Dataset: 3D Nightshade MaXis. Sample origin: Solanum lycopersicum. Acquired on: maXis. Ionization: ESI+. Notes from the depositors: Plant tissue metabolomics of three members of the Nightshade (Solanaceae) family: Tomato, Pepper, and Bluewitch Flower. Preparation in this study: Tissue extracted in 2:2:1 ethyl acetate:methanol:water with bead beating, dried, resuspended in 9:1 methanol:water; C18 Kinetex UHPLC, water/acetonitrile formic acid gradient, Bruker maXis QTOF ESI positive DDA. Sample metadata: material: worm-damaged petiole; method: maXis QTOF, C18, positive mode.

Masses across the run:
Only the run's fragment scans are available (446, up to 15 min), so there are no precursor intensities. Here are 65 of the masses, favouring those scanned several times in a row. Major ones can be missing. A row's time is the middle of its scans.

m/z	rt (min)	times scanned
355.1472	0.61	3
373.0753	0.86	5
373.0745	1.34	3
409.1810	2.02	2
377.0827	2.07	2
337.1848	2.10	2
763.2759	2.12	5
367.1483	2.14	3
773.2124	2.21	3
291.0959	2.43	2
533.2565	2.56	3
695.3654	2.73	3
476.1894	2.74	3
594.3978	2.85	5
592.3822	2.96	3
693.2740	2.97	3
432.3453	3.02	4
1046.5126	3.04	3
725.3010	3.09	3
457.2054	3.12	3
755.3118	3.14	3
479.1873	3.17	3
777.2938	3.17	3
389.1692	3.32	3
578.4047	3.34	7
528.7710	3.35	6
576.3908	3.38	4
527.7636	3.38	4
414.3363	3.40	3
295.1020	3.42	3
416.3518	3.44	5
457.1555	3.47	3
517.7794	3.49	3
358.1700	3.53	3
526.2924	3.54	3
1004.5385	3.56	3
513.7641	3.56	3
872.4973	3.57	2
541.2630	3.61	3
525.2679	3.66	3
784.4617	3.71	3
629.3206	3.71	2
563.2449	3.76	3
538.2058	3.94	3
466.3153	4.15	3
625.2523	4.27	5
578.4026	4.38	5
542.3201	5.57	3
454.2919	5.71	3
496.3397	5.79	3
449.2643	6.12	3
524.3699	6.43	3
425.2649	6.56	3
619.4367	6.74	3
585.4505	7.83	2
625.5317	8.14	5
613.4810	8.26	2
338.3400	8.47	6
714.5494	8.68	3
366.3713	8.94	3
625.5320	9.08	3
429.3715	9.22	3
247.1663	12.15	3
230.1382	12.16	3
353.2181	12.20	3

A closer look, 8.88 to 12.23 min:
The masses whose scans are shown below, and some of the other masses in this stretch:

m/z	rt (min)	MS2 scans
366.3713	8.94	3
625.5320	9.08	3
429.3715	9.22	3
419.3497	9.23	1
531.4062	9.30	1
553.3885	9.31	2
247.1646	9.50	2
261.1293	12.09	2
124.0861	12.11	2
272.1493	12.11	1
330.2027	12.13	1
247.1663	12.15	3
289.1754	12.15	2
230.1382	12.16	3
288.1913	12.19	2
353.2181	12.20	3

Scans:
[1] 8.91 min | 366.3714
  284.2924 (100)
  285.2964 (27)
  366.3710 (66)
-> [M+H]+ of C24H47NO; a weak lead is N-cyclohexyloctadecanamide, CCCCCCCCCCCCCCCCCC(=O)NC1CCCCC1 or something close to it.
Peak assignments: 366.3710: C24H48NO+ precursor; 284.2924: C18H38NO+

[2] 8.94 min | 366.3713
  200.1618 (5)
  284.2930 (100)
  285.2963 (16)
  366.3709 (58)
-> [M+H]+ of C24H47NO; a weak lead is N-cyclohexyloctadecanamide, CCCCCCCCCCCCCCCCCC(=O)NC1CCCCC1 or something close to it.
Peak assignments: 366.3709: C24H48NO+ precursor; 284.2930: C18H38NO+

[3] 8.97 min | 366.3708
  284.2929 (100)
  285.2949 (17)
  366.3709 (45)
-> Composition C24H48NO+; not identified further.
Structure candidates for C24H47NO [M+H]+, most likely first: N-cyclohexyloctadecanamide, CCCCCCCCCCCCCCCCCC(=O)NC1CCCCC1 27%; N-cyclohexyl-7-ethyl-2-pentylundecanamide, CCCCCC(CCCCC(CC)CCCC)C(=O)NC1CCCCC1 4%; N-(3-ethylcyclobutyl)octadecanamide, CCCCCCCCCCCCCCCCCC(=O)NC1CC(CC)C1 4%; none of these 65%
Peak assignments: 366.3709: C24H48NO+ precursor; 284.2929: C18H38NO+

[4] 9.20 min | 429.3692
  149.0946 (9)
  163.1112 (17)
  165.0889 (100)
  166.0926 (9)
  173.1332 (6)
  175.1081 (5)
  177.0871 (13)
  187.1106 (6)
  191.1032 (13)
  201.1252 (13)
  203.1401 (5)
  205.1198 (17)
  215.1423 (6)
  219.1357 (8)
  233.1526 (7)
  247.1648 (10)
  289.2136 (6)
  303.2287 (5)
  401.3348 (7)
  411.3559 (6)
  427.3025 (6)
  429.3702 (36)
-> Composition C29H49O2+; not identified further.
Structure candidates for C29H48O2 [M+H]+, most likely first: Cc1c(C)c2c(c(C)c1O)CCC(C)(C=CCC(C)CCCC(C)CCCC(C)C)O2 26%; none of these 74%
Peak assignments: 429.3702: C29H49O2+ precursor; 411.3559: C29H47O+; 303.2287: C20H31O2+; 289.2136: C19H29O2+; 233.1526: C15H21O2+; 219.1357: C14H19O2+; 215.1423: C15H19O+; 205.1198: C13H17O2+; 203.1401: C14H19O+; 201.1252: C14H17O+; 187.1106: C13H15O+; 165.0889: C10H13O2+; 163.1112: C11H15O+; 149.0946: C10H13O+

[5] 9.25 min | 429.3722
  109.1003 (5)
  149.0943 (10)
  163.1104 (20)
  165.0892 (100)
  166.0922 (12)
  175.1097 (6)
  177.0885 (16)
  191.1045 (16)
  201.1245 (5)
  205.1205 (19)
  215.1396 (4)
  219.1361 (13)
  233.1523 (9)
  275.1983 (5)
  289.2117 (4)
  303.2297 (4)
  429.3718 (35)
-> Composition C29H49O2+; not identified further. Class: Prenol lipids.
Peak assignments: 429.3718: C29H49O2+ precursor; 303.2297: C20H31O2+; 289.2117: C19H29O2+; 275.1983: C18H27O2+; 233.1523: C15H21O2+; 219.1361: C14H19O2+; 205.1205: C13H17O2+; 201.1245: C14H17O+; 191.1045: C12H15O2+; 177.0885: C11H13O2+; 175.1097: C12H15O+; 165.0892: C10H13O2+; 163.1104: C11H15O+; 149.0943: C10H13O+; 109.1003: C8H13+

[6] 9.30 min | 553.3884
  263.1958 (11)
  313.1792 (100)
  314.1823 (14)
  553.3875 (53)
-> Ion C30H58NaO5S+, likely [M+Na]+ of C30H58O5S; structure open.
Structure candidates for C30H58O5S [M+Na]+, most likely first: Didodecyl 3,3'-sulphinylbispropionate, CCCCCCCCCCCCOC(=O)CC[S+]([O-])CCC(=O)OCCCCCCCCCCCC 37%; none of these 63%
Peak assignments: 553.3875: C30H58NaO5S+ precursor; 263.1958: C15H28NaO2+

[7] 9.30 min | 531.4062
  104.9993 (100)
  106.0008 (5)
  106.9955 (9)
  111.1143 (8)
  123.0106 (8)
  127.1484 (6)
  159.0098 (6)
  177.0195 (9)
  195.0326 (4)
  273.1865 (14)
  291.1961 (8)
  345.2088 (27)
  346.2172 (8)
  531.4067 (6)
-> Comes out with scan 6, and together they fit one molecule, C30H58O5S, as [M+Na]+ there and [M+H]+ here. C30H58O5S, [M+H]+: CCCCCC(O)CCCCCCOC(=O)CCSCCC(=O)OCCCCCCCCCCCC or an isomer (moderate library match). Chain, branch and double-bond positions are not determined.
Peak assignments: 531.4067: C30H59O5S+ precursor; 345.2088: C18H33O4S+; 291.1961: C15H31O3S+; 273.1865: C15H29O2S+; 177.0195: C6H9O4S+; 159.0098: C6H7O3S+; 123.0106: C3H7O3S+; 104.9993: C3H5O2S+

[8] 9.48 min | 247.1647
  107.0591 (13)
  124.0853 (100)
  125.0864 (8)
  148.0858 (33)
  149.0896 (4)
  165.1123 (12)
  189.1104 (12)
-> Ion formula probably C12H19N6+.
Peak assignments: 165.1123: C8H13N4+; 148.0858: C8H10N3+; 124.0853: C6H10N3+; 107.0591: C6H7N2+

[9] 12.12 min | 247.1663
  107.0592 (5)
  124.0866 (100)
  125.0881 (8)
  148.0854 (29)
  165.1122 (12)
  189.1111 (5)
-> Ion formula probably C12H19N6+.
Peak assignments: 189.1111: C10H13N4+; 165.1122: C8H13N4+; 148.0854: C8H10N3+; 124.0866: C6H10N3+; 107.0592: C6H7N2+

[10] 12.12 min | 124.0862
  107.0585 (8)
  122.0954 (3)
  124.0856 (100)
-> Ion C6H10N3+, likely [M+H]+ of C6H9N3; structure open.
Structure candidates for C6H9N3 [M+H]+, most likely first: benzene-1,3,5-triamine, Nc1cc(N)cc(N)c1 22%; benzene-1,2,4-triamine, Nc1ccc(N)c(N)c1 5%; 2-amino-4,6-dimethylpyrimidine, Cc1cc(C)nc(N)n1 5%; none of these 68%
Peak assignments: 124.0856: C6H10N3+ precursor; 107.0585: C6H7N2+

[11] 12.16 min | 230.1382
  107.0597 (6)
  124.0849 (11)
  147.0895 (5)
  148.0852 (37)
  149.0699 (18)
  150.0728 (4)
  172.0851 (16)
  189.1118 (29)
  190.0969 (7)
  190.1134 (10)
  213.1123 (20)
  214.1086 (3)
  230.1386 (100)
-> Composition C12H16N5+; not identified further.
Peak assignments: 230.1386: C12H16N5+ precursor; 213.1123: C12H13N4+; 189.1118: C10H13N4+; 172.0851: C10H10N3+; 148.0852: C8H10N3+; 147.0895: C9H11N2+; 124.0849: C6H10N3+; 107.0597: C6H7N2+

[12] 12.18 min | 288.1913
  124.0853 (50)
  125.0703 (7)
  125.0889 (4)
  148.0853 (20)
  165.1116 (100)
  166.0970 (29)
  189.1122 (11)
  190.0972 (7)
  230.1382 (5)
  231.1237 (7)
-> Ion formula probably C14H22N7+. Another ion of the same compound would help confirm this.
Peak assignments: 230.1382: C12H16N5+; 189.1122: C10H13N4+; 165.1116: C8H13N4+; 148.0853: C8H10N3+; 124.0853: C6H10N3+

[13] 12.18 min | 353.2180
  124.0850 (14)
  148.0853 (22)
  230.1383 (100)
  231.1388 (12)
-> Likely magnesium adduct ion: MgC13H35N3O4S+. A better scan would help confirm this.

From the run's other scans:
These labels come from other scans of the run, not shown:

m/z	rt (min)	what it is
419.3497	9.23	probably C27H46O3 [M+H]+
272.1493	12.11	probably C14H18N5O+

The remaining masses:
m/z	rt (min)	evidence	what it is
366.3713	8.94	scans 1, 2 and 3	tentatively N-cyclohexyloctadecanamide or an isomer, C24H47NO [M+H]+, usually a lab contaminant
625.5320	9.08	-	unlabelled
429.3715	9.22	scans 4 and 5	C29H49O2+
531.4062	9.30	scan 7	tentatively CCCCCCCCCCCCOC(=O)CCSCCC(=O)OCCCCCCC(O)CCCCC or an isomer, C30H58O5S [M+H]+, usually a lab contaminant
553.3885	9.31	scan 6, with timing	probably [M+Na]+ of the molecule that gives 531.4062 (tentatively CCCCCCCCCCCCOC(=O)CCSCCC(=O)OCCCCCCC(O)CCCCC or an isomer), usually a lab contaminant
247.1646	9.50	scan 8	tentatively C12H19N6+
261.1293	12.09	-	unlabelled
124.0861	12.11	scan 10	probably C6H9N3 [M+H]+
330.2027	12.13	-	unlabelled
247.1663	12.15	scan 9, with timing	probably [2M+H]+ of the molecule that gives 124.0861 (C6H9N3)
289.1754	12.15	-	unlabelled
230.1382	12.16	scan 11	C12H16N5+
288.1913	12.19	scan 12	tentatively C14H22N7+
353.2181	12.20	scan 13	probably a magnesium adduct ion

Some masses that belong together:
- At 9.30 min, 2 masses probably come from one molecule, tentatively CCCCCCCCCCCCOC(=O)CCSCCC(=O)OCCCCCCC(O)CCCCC or an isomer (C30H58O5S), usually a lab contaminant: 531.4062 [M+H]+ and 553.3885 [M+Na]+.
- At 12.11 min, 2 masses probably come from one molecule, C6H9N3: 124.0861 [M+H]+ and 247.1663 [2M+H]+.